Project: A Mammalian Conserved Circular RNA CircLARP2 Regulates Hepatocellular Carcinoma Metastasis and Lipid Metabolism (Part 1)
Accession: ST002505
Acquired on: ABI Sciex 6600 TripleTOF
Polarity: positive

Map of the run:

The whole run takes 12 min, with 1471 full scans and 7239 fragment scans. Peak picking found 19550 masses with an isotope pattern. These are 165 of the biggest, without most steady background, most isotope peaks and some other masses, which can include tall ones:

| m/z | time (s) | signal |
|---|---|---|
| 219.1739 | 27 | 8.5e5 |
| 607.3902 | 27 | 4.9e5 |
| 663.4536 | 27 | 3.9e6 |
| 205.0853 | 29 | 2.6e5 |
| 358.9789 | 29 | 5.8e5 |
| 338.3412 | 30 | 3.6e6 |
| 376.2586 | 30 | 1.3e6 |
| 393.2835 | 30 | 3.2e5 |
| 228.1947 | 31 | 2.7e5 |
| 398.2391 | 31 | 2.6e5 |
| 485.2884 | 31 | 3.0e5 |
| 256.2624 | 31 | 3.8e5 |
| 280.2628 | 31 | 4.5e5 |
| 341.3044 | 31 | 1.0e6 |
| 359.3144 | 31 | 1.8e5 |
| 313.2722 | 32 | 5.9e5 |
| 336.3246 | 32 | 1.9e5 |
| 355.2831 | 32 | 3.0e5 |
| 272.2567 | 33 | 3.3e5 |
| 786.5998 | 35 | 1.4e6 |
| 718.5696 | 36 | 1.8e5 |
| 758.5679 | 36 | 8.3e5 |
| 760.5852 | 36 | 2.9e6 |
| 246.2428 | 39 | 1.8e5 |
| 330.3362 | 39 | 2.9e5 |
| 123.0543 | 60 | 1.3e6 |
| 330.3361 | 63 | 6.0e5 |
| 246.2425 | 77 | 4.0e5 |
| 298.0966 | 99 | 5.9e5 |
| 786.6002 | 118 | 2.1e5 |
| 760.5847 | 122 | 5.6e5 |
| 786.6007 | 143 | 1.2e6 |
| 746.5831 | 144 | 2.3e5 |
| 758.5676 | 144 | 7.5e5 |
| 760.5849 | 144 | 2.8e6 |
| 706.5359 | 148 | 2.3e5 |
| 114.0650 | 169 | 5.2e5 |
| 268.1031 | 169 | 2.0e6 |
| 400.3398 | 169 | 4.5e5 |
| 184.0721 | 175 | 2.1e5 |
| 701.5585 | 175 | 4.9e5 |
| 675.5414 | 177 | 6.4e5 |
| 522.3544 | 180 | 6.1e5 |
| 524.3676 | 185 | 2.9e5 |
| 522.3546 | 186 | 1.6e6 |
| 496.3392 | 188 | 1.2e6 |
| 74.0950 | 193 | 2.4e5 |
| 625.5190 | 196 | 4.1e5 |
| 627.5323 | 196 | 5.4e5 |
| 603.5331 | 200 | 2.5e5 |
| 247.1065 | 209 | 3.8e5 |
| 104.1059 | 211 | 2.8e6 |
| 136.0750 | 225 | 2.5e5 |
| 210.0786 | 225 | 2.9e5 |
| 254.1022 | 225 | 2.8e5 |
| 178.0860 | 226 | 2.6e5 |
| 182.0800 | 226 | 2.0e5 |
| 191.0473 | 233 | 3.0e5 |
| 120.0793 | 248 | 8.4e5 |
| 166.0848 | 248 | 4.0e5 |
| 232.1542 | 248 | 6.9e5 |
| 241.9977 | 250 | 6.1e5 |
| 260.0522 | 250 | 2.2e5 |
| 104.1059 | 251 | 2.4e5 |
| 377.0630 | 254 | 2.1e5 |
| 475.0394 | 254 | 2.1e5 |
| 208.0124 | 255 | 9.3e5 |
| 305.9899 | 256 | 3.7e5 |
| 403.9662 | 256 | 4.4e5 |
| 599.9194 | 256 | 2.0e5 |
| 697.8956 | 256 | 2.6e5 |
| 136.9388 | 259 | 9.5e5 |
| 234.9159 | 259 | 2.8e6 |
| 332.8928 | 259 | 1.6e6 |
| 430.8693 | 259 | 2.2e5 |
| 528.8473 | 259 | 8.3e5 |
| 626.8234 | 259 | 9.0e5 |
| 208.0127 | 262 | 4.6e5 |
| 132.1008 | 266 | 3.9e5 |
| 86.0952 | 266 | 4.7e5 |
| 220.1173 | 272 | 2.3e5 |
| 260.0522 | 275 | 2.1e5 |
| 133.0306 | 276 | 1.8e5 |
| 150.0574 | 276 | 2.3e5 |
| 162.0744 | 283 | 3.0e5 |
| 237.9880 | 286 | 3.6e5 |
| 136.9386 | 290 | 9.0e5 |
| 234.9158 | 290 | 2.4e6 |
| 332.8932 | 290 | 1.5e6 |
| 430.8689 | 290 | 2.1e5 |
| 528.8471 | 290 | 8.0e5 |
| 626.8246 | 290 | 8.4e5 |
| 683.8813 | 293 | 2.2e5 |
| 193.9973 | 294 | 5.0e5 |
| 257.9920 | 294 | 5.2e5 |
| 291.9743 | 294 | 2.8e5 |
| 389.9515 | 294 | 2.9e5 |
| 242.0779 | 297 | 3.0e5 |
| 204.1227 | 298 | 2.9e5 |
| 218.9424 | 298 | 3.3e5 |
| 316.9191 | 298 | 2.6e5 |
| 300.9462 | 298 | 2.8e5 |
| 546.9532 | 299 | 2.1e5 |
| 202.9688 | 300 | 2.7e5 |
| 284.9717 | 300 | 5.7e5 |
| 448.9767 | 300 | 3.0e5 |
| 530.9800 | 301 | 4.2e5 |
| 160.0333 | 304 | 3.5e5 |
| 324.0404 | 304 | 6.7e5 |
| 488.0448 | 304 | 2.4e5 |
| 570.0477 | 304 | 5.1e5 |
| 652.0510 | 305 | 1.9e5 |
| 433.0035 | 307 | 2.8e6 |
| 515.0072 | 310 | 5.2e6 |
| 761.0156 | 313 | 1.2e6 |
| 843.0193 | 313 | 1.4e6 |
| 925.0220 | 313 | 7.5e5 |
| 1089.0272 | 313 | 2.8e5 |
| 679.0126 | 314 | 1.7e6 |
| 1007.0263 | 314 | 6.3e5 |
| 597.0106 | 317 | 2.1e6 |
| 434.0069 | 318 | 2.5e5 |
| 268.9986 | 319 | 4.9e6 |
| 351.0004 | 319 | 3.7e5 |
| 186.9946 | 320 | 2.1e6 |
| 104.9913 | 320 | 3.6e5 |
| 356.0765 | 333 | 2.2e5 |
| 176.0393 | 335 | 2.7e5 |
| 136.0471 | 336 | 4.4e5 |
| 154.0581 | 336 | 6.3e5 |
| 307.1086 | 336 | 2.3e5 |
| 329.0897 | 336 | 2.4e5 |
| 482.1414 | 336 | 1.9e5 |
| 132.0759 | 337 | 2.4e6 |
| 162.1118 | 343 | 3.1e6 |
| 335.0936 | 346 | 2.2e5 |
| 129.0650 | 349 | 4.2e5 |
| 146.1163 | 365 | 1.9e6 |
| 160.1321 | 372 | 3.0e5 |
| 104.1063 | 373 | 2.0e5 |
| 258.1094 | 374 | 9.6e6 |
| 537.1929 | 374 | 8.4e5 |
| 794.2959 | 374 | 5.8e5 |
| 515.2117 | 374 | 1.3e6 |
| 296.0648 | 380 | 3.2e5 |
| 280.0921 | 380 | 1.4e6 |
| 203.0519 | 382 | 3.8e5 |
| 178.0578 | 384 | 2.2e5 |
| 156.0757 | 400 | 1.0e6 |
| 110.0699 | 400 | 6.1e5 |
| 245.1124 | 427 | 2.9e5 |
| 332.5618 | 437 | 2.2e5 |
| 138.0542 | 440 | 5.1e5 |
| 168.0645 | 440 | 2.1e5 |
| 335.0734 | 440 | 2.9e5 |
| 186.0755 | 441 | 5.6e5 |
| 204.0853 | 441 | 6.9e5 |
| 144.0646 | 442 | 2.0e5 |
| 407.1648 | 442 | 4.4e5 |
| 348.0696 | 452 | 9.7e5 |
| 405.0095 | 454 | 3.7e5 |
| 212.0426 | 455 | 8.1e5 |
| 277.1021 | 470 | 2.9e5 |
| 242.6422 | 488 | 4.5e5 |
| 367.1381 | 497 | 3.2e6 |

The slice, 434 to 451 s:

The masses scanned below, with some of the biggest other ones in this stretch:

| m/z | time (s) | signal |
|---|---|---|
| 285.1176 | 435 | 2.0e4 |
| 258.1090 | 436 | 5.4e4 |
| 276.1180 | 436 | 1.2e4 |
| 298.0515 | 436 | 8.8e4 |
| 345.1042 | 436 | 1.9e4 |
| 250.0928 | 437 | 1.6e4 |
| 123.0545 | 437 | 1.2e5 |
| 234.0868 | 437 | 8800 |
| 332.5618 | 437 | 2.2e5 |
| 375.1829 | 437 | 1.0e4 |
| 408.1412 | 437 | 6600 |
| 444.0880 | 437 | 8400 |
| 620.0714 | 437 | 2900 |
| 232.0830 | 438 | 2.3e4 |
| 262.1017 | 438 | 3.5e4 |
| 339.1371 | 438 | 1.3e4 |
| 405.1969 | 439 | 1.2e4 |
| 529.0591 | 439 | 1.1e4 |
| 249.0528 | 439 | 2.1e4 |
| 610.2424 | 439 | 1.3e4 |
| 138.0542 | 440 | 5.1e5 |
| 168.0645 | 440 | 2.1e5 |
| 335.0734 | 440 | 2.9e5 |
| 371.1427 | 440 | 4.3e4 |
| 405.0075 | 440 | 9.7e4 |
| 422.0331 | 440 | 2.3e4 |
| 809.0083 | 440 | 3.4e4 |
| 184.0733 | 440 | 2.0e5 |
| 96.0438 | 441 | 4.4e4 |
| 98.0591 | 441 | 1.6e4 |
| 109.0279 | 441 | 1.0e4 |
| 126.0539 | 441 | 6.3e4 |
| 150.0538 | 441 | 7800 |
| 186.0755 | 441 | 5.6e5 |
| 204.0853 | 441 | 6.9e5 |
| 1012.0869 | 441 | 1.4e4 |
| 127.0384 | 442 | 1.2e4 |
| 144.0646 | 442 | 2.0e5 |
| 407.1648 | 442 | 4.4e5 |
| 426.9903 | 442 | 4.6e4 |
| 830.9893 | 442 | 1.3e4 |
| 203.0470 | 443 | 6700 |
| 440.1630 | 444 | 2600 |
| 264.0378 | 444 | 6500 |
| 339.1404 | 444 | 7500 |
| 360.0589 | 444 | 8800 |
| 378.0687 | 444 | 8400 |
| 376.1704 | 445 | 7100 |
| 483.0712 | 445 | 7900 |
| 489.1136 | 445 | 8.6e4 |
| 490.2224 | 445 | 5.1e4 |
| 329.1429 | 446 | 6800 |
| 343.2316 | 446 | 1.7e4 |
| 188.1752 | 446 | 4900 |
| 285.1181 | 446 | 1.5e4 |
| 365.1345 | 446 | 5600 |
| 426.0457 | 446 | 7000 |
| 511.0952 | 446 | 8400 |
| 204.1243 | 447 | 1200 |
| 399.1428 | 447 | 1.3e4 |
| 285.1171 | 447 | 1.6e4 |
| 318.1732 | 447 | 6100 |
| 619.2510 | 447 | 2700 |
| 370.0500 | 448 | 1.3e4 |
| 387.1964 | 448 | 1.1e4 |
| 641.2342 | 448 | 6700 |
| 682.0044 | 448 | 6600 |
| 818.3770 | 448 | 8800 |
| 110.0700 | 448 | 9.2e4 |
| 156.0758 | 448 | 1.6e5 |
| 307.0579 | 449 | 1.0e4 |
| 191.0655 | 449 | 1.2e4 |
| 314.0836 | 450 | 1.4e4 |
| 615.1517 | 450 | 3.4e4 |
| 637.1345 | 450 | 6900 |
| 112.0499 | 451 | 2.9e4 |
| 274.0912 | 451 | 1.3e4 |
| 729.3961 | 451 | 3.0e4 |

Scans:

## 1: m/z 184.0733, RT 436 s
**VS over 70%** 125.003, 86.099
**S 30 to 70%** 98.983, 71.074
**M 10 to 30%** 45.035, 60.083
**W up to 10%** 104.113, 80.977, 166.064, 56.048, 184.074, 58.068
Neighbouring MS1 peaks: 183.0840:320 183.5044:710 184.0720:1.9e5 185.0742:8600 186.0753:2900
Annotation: Composition C5H15NO4P+; not identified further. A better scan would help confirm this. Some main peaks are unassigned, so the spectrum may be mixed.

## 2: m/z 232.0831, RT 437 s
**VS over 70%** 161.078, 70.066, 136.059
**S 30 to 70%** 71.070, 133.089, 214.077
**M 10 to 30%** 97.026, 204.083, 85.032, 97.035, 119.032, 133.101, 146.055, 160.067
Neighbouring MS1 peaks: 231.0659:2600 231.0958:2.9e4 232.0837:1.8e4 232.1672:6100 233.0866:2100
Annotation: Composition C10H10N5O2+; not identified further. Another ion of the same compound would help confirm this. Some main peaks are unassigned, so the spectrum may be mixed.

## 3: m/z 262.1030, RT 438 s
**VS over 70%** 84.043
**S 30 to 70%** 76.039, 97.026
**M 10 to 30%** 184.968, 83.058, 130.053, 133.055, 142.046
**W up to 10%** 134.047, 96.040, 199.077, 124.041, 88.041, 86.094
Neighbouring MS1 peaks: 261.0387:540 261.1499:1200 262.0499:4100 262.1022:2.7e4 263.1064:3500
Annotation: Ion C9H16N3O6+, likely [M+H]+ of C9H15N3O6; structure open. Estimated probability 0.90. Class: Carboxylic acids and derivatives. A better scan would help confirm this.
Peak formulas, by exact mass:
  124.041 C6H6NO2+
  88.041 C3H6NO2+
  84.043 C4H6NO+
  76.039 C2H6NO2+
Structure candidates for C9H15N3O6 [M+H]+, most likely first:
  NC(CCC(=O)NCC(=O)NCC(=O)O)C(=O)O: 17%
  other: 83%

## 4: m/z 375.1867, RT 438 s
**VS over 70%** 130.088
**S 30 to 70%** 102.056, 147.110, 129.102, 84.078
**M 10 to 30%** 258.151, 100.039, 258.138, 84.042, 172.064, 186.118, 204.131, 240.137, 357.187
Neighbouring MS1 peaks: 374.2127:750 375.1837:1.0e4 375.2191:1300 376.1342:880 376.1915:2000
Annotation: Ion formula probably C15H27N4O7+. A better scan would help confirm this.

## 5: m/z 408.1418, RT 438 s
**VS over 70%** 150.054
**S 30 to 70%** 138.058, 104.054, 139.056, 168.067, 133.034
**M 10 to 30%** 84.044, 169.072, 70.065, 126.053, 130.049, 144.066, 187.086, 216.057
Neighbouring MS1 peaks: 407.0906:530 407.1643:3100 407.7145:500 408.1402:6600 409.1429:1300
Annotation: Ion C15H26N3O8S+, likely [M+H]+ of C15H25N3O8S; structure open. Estimated probability 0.75.
Peak formulas, by exact mass:
  187.086 C11H11N2O+
  150.054 C8H8NO2+
  144.066 C6H10NO3+
  138.058 C4H12NO2S+
  130.049 C5H8NO3+
  126.053 C6H8NO2+
  84.044 C4H6NO+
  70.065 C4H8N+
Structure candidates for C15H25N3O8S [M+H]+, most likely first:
  gamma-Glutamyl-gamma-glutamyl-methionine, CSCCC(NC(=O)CCC(NC(=O)CCC(N)C(=O)O)C(=O)O)C(=O)O: 22%
  Glu-Glu-Met, CSCCC(NC(=O)C(CCC(=O)O)NC(=O)C(N)CCC(=O)O)C(=O)O: 8%
  CSCCC(NC(=O)C(CCC(=O)O)NC(=O)CCC(N)C(=O)O)C(=O)O (in silico): 5%
  other: 65%

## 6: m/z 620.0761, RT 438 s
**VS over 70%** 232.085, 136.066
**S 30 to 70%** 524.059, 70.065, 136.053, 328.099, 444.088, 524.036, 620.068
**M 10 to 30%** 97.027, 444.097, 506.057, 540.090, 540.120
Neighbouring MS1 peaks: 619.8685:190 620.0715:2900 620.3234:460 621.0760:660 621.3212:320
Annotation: Formula candidates: C19H28NO18P2+ 0.17. Mass differences fit SO3 to 540.120. Low-mass fragments fit 70.065 C4H8N+. Commonly read as 70.065 (proline immonium), though other structures fit.

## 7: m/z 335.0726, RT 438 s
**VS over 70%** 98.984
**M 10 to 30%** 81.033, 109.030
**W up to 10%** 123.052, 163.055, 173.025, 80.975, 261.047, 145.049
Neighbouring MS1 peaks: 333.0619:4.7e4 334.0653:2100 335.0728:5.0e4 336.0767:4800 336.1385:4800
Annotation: Ion C9H20O11P+, likely [M+H]+ of C9H19O11P; structure open. Estimated probability 0.97. Class: Glycerophospholipids.
Peak formulas, by exact mass:
  98.984 H4O4P+
  81.033 C5H5O+
  80.975 H2O3P+
Structure candidates for C9H19O11P [M+H]+, most likely first:
  Glycerylphosphoinositol, O=P(O)(OCC(O)CO)OC1C(O)C(O)C(O)C(O)C1O: 39%
  O=P(O)(OCC(O)CO)OC1OC(CO)C(O)C(O)C1O: 4%
  O=P(O)(OC(CO)CO)OC1C(O)C(O)C(O)C(O)C1O (in silico): 3%
  other: 54%

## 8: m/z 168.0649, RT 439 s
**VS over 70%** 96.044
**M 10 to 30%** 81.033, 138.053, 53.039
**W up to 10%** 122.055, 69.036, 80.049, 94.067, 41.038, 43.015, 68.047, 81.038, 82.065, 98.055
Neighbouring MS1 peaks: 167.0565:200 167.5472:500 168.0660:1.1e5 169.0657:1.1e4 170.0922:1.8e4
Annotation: Composition C8H10NO3+; not identified further. Estimated probability 0.99.
Peak formulas, by exact mass:
  96.044 C5H6NO+ loss of C3H4O2
  82.065 C5H8N+ loss of C3H2O3
  81.033 C5H5O+ loss of C3H5NO2
  80.049 C5H6N+ loss of C3H4O3
  53.039 C4H5+
  41.038 C3H5+

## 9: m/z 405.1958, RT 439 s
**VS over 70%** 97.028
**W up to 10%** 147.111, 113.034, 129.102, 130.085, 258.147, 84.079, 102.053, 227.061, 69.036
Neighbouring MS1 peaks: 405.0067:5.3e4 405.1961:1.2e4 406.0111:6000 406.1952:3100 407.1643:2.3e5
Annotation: Formula candidates: C16H29N4O8+ 0.12. Low-mass fragments fit 147.111 C6H15N2O2+. The spectrum may be mixed.

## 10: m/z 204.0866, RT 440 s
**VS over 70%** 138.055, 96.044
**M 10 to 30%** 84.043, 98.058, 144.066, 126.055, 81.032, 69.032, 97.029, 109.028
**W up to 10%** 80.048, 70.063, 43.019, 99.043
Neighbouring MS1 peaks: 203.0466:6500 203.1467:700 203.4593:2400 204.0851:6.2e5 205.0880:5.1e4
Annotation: Composition C8H14NO5+; not identified further. Estimated probability 1.00. Class: Organooxygen compounds.
Peak formulas, by exact mass:
  144.066 C6H10NO3+ loss of C2H4O2
  138.055 C7H8NO2+
  126.055 C6H8NO2+ loss of C2H6O3
  109.028 C6H5O2+
  99.043 C5H7O2+
  97.029 C5H5O2+
  96.044 C5H6NO+
  84.043 C4H6NO+
  80.048 C5H6N+
  69.032 C4H5O+
  43.019 C2H3O+

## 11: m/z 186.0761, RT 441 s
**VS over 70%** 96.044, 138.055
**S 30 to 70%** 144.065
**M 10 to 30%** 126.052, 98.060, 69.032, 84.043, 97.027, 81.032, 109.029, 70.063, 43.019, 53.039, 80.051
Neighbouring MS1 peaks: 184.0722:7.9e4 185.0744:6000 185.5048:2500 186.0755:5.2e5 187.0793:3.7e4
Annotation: Appears at about the same time as scan 10, and together they fit one molecule, C8H13NO5, as [M+H]+ there and [M+H-H2O]+ here. That would make the ion C8H12NO4+.
Peak formulas, by exact mass:
  144.065 C6H10NO3+ loss of C2H2O
  138.055 C7H8NO2+ loss of CH4O2
  109.029 C6H5O2+ loss of C2H7NO2
  98.060 C5H8NO+ loss of C3H4O3
  97.027 C5H5O2+ loss of C3H7NO2
  96.044 C5H6NO+ loss of C3H6O3
  84.043 C4H6NO+
  80.051 C5H6N+
  69.032 C4H5O+
  53.039 C4H5+
  43.019 C2H3O+

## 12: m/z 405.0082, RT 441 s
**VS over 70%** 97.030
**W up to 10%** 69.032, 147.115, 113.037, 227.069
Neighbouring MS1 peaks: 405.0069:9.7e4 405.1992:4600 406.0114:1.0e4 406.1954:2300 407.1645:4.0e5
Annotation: Uridine 5'-diphosphate, C9H14N2O12P2, [M+H]+, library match (level 2). SMILES O=c1ccn(C2OC(COP(=O)(O)OP(=O)(O)O)C(O)C2O)c(=O)[nH]1. Belongs to Nucleosides, nucleotides, and analogues > Pyrimidine nucleotides.
Peak formulas, by exact mass:
  69.032 C4H5O+

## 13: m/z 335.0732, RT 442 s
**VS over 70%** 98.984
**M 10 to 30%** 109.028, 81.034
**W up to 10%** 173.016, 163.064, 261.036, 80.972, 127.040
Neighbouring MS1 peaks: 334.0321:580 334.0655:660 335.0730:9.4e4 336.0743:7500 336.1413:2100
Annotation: Ion C9H20O11P+, likely [M+H]+ of C9H19O11P; structure open. Estimated probability 0.99. Class: Glycerophospholipids.
Peak formulas, by exact mass:
  261.036 C6H14O9P+ loss of C3H6O2
  127.040 C6H7O3+
  109.028 C6H5O2+
  98.984 H4O4P+
  81.034 C5H5O+
  80.972 H2O3P+
Structure candidates for C9H19O11P [M+H]+, most likely first:
  Glycerylphosphoinositol, O=P(O)(OCC(O)CO)OC1C(O)C(O)C(O)C(O)C1O: 39%
  O=P(O)(OCC(O)CO)OC1OC(CO)C(O)C(O)C1O: 4%
  O=P(O)(OC(CO)CO)OC1C(O)C(O)C(O)C(O)C1O (in silico): 3%
  other: 54%

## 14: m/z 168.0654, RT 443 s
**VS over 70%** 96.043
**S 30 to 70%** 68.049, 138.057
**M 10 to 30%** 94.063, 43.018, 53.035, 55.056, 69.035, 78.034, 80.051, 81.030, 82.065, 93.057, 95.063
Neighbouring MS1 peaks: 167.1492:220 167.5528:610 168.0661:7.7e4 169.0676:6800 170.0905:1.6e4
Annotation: Composition C8H10NO3+; not identified further.

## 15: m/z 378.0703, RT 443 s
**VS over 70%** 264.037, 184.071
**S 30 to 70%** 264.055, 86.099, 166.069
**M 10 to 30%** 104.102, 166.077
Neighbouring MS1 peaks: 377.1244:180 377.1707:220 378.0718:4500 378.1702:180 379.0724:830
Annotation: Formula candidates: C17H14F2N3O3S+ 0.08.

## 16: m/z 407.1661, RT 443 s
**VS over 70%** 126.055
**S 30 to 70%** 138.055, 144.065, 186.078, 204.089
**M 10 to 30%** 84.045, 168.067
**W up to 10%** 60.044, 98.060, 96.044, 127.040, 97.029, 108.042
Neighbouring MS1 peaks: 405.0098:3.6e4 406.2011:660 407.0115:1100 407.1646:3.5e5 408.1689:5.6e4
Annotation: Comes out with scan 10, and the two masses fit one molecule, C8H13NO5, as [M+H]+ there and [2M+H]+ here. The ion is then C16H27N2O10+.
Peak formulas, by exact mass:
  144.065 C6H10NO3+
  138.055 C7H8NO2+
  127.040 C6H7O3+
  126.055 C6H8NO2+
  98.060 C5H8NO+
  97.029 C5H5O2+
  96.044 C5H6NO+
  84.045 C4H6NO+
  60.044 C2H6NO+

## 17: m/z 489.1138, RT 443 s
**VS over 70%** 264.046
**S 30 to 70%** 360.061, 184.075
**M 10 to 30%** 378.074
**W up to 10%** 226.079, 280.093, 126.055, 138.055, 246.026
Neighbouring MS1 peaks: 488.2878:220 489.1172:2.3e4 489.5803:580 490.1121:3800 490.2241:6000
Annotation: Ion formula probably C14H27N4O11P2+. Another ion of the same compound would help confirm this. Estimated probability 0.78.
Peak formulas, by exact mass:
  138.055 C7H8NO2+
  126.055 C6H8NO2+

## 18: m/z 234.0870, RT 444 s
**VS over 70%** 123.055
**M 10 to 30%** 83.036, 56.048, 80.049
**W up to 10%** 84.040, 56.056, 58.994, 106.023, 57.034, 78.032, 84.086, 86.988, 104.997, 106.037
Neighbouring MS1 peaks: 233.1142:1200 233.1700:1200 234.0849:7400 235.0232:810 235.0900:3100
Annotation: Low-mass fragments fit 80.049 C5H6N+.

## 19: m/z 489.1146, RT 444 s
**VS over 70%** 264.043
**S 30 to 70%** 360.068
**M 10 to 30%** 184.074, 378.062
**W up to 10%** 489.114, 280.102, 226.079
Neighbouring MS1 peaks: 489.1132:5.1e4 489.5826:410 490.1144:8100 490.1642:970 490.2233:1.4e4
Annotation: Composition C14H27N4O11P2+; not identified further. Estimated probability 0.94. Class: Pyrimidine nucleotides. A better scan would help confirm this.
Peak formulas, by exact mass:
  489.114 C14H27N4O11P2+ precursor
  378.062 C12H18N3O7P2+
  280.102 C10H18NO8+

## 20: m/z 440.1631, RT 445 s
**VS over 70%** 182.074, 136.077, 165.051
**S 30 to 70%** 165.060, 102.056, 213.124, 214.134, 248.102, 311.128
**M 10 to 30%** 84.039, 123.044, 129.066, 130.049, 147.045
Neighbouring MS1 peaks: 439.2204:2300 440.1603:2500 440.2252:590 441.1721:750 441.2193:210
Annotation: Ion C19H26N3O9+, likely [M+H]+ of C19H25N3O9; structure open. A better scan would help confirm this. Estimated probability 0.72.
Peak formulas, by exact mass:
  248.102 C12H14N3O3+
  214.134 C13H16N3+
  213.124 C10H17N2O3+
  165.051 C4H9N2O5+
  147.045 C9H7O2+
  130.049 C5H8NO3+
  129.066 C5H9N2O2+
  123.044 C7H7O2+
  102.056 C4H8NO2+
Structure candidates for C19H25N3O9 [M+H]+, most likely first:
  Glu-Glu-Tyr, NC(CCC(=O)O)C(=O)NC(CCC(=O)O)C(=O)NC(Cc1ccc(O)cc1)C(=O)O: 10%
  NC(CCC(=O)NC(CCC(=O)O)C(=O)NC(Cc1ccc(O)cc1)C(=O)O)C(=O)O (in silico): 4%
  NC(CCC(=O)NC(CCC(=O)NC(Cc1ccc(O)cc1)C(=O)O)C(=O)O)C(=O)O (in silico): 3%
  other: 83%

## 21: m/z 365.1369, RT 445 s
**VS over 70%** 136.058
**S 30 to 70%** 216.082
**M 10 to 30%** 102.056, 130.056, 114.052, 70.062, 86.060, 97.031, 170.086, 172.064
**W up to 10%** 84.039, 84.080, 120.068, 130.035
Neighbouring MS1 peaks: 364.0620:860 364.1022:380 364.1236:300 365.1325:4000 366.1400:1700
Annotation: Low-mass fragments fit 102.056 C4H8NO2+, 86.060 C4H8NO+, 84.080 C5H10N+.

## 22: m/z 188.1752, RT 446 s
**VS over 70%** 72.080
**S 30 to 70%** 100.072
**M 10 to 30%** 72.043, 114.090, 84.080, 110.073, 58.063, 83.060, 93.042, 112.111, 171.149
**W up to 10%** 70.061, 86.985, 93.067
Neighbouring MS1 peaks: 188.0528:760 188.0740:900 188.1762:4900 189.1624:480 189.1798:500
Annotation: Composition C9H22N3O+; not identified further. A better scan would help confirm this. Some main peaks are unassigned, so the spectrum may be mixed.

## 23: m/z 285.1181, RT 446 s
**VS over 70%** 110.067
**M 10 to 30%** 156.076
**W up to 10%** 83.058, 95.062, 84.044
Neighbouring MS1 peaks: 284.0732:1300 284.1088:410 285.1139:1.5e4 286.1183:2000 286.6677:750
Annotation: Ion formula probably C11H17N4O5+. The call may need more than this one scan.

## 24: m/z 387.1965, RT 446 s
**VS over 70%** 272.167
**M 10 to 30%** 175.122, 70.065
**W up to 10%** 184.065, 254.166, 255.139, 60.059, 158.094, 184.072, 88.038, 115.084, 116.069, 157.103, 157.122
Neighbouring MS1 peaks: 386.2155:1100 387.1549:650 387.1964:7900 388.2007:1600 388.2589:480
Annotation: Composition C15H27N6O6+; not identified further.

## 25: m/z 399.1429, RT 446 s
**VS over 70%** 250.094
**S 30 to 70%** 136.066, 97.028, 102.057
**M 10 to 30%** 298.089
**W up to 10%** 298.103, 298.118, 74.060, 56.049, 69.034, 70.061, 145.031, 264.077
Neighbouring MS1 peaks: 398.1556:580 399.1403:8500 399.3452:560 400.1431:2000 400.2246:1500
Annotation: S-adenosyl-L-methionine, C15H22N6O5S, [M+H]+, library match (level 2). SMILES C[S+](CCC(N)C(=O)[O-])CC1OC(n2cnc3c(N)ncnc32)C(O)C1O. Compound class: 5-deoxyribonucleosides.
Peak formulas, by exact mass:
  250.094 C10H12N5O3+
  145.031 C6H9O2S+
  97.028 C5H5O2+
  74.060 C3H8NO+
  69.034 C4H5O+
  56.049 C3H6N+

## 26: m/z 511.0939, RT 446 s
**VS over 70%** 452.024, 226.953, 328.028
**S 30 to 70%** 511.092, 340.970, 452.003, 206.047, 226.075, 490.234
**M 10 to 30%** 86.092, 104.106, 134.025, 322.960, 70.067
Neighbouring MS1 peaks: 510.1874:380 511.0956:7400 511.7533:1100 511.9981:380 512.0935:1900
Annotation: [M+Na]+ of C14H26N4O11P2; best candidate, uncertain: Citicoline, C[N+](C)(C)CCOP(=O)(O)OP(=O)([O-])OCC1OC(n2ccc(N)nc2=O)C(O)C1O. Estimated probability 0.56.
Peak formulas, by exact mass:
  511.092 C14H26N4NaO11P2+ precursor
  452.024 C11H17N3NaO11P2+ loss of C3H9N
Structure candidates for C14H26N4O11P2 [M+Na]+, most likely first:
  Citicoline, C[N+](C)(C)CCOP(=O)(O)OP(=O)([O-])OCC1OC(n2ccc(N)nc2=O)C(O)C1O: 56%
  other: 44%

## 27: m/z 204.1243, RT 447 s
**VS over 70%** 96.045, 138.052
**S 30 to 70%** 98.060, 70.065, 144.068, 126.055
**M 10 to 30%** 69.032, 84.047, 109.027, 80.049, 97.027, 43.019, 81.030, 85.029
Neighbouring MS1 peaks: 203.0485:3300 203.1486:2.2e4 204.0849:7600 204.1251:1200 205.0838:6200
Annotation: Low-mass fragments fit 85.029 C4H5O2+, 70.065 C4H8N+. Commonly read as 70.065 (proline immonium), though other structures fit. The spectrum may be mixed.

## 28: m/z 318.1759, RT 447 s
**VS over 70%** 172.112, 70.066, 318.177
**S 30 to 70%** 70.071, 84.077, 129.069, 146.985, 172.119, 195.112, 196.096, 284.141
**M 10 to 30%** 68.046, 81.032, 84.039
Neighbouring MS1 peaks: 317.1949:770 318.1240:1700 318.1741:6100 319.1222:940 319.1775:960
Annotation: Mass differences fit C6H10O4 to 172.119. Low-mass fragments fit 70.066 C4H8N+. Commonly read as 70.066 (proline immonium), though other structures fit.

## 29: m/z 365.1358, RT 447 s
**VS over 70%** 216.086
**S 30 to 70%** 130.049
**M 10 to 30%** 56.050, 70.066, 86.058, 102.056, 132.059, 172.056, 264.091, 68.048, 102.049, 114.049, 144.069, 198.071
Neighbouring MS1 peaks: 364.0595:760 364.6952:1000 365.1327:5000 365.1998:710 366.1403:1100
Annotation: Low-mass fragments fit 102.056 C4H8NO2+, 70.066 C4H8N+, 56.050 C3H6N+. Commonly read as 70.066 (proline immonium), though other structures fit.

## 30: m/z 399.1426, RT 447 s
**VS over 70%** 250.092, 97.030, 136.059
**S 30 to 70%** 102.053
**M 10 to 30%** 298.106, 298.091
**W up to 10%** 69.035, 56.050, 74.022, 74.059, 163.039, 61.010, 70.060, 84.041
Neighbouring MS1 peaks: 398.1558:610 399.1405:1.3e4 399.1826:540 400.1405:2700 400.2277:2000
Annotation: Putatively S-adenosyl-L-methionine (C15H23N6O5S, [M]+): c1nc(N)c2ncn(C3OC(C[S+](C)CCC(N)C(=O)O)C(O)C3O)c2n1. Compound class: Nucleosides, nucleotides, and analogues > 5-deoxyribonucleosides.
Peak formulas, by exact mass:
  136.059 C4H10NO4+
  74.059 C3H8NO+
  69.035 C4H5O+
  61.010 C2H5S+
  56.050 C3H6N+

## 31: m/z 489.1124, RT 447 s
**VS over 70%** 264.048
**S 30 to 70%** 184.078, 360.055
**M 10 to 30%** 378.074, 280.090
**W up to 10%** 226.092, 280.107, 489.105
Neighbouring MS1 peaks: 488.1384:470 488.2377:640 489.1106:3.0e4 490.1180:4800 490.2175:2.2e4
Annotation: Comes out with scan 26, and the two masses fit one molecule, C14H26N4O11P2, as [M+Na]+ there and [M+H]+ here. So this ion is probably C14H27N4O11P2+.

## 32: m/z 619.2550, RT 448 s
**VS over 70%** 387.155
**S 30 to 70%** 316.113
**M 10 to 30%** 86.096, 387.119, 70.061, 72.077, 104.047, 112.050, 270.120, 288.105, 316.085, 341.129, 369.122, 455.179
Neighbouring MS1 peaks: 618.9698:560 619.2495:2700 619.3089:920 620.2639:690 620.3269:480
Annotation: Low-mass fragments fit 86.096 C5H12N+. Commonly read as 86.096 (leucine or isoleucine immonium), though other structures fit. The spectrum may be mixed.

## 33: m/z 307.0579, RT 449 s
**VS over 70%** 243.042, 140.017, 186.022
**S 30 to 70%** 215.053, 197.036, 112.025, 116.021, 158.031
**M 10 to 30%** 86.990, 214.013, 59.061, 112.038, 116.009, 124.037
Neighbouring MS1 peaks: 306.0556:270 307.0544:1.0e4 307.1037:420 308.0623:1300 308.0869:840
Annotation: Ion C10H15N2O7S+, likely [M+H]+ of C10H14N2O7S; structure open. Estimated probability 0.91. Class: Carboxylic acids and derivatives. A better scan would help confirm this.
Peak formulas, by exact mass:
  243.042 C9H11N2O4S+ loss of CH2O2 + H2O
  197.036 C8H9N2O2S+
  186.022 C7H8NO3S+
  158.031 C2H8NO7+
  140.017 C6H6NOS+
  112.038 C5H6NO2+
  112.025 CH6NO5+
  86.990 C3H3OS+
  59.061 C2H7N2+

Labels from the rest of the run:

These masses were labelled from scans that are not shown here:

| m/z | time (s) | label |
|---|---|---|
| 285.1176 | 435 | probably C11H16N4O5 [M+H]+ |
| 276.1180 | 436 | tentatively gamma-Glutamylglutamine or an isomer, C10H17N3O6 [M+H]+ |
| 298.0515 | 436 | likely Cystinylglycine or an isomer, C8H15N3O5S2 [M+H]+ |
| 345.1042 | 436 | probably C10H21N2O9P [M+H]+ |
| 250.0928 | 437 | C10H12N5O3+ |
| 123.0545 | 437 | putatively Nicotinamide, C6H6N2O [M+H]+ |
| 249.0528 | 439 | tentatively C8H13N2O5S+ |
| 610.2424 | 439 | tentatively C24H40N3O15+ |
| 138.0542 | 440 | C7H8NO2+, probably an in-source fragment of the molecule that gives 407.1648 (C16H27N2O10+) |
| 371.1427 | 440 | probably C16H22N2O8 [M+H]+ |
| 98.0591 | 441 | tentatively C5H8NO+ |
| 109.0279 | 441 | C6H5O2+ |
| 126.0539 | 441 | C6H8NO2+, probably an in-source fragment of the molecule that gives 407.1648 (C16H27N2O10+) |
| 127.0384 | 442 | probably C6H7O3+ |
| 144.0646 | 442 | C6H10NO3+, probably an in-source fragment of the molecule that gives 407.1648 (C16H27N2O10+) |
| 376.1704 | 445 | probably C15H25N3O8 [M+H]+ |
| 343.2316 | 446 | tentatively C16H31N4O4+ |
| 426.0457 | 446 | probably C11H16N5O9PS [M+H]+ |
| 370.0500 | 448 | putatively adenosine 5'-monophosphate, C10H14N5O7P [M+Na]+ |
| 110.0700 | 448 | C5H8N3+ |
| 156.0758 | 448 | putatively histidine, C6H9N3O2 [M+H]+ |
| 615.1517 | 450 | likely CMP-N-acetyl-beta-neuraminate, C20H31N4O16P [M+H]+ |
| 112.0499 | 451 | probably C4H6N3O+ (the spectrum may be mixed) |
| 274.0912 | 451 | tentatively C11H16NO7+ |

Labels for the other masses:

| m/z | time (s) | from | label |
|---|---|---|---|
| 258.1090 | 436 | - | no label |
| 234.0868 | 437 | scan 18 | no label |
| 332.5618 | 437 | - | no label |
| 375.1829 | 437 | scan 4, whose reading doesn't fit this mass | no label |
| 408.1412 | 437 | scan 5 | probably C15H25N3O8S [M+H]+ |
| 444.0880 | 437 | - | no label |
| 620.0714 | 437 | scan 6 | no label |
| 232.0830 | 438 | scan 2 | probably C10H10N5O2+ (the spectrum may be mixed) |
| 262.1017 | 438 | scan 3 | probably C9H15N3O6 [M+H]+ |
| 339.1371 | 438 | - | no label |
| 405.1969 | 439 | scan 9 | no label |
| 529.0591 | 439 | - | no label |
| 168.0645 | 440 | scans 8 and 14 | C8H10NO3+ |
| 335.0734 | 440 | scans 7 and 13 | probably C9H19O11P [M+H]+ |
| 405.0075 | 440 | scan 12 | putatively Uridine 5'-diphosphate, C9H14N2O12P2 [M+H]+ |
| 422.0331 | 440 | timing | probably [M+NH4]+ of the molecule that gives 405.0075 (putatively Uridine 5'-diphosphate) |
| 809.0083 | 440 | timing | probably [2M+H]+ of the molecule that gives 405.0075 (putatively Uridine 5'-diphosphate) |
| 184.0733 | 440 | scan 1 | probably C5H15NO4P+ (the spectrum may be mixed) |
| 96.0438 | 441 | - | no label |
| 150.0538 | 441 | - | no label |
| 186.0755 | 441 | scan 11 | C8H12NO4+ |
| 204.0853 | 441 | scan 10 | C8H14NO5+ |
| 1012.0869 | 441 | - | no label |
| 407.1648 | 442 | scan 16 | C16H27N2O10+ |
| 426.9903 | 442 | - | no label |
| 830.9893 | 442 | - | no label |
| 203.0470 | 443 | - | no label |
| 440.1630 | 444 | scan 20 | probably C19H25N3O9 [M+H]+ |
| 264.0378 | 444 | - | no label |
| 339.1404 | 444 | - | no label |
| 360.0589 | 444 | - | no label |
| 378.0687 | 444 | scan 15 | no label |
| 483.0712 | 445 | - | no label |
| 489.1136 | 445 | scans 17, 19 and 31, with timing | probably [M+H]+ of the molecule that gives 511.0952 (tentatively Citicoline) |
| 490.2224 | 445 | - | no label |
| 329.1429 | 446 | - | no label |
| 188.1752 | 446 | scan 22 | probably C9H22N3O+ (the spectrum may be mixed) |
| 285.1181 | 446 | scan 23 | tentatively C11H17N4O5+ |
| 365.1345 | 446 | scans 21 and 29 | no label |
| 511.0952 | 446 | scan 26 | tentatively Citicoline, C14H26N4O11P2 [M+Na]+ |
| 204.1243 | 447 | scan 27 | no label |
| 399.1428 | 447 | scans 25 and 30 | putatively S-adenosyl-L-methionine, C15H22N6O5S [M+H]+ |
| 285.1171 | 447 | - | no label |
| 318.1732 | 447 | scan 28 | no label |
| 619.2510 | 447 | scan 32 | no label |
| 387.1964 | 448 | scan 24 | probably C15H27N6O6+ |
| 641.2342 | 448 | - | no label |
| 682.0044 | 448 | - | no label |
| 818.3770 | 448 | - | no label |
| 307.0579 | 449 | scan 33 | probably C10H14N2O7S [M+H]+ |
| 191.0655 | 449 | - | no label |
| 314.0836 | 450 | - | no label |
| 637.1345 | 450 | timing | probably [M+Na]+ of the molecule that gives 615.1517 (likely CMP-N-acetyl-beta-neuraminate) |
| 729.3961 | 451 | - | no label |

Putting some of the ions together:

- At 440 s, 3 masses probably come from one molecule, putatively Uridine 5'-diphosphate (C9H14N2O12P2): 405.0075 [M+H]+, 422.0331 [M+NH4]+ and 809.0083 [2M+H]+.
- At 446 s, 2 masses probably come from one molecule, tentatively Citicoline (C14H26N4O11P2): 511.0952 [M+Na]+ and 489.1136 [M+H]+.
- At 450 s, 2 masses probably come from one molecule, likely CMP-N-acetyl-beta-neuraminate (C20H31N4O16P): 615.1517 [M+H]+ and 637.1345 [M+Na]+.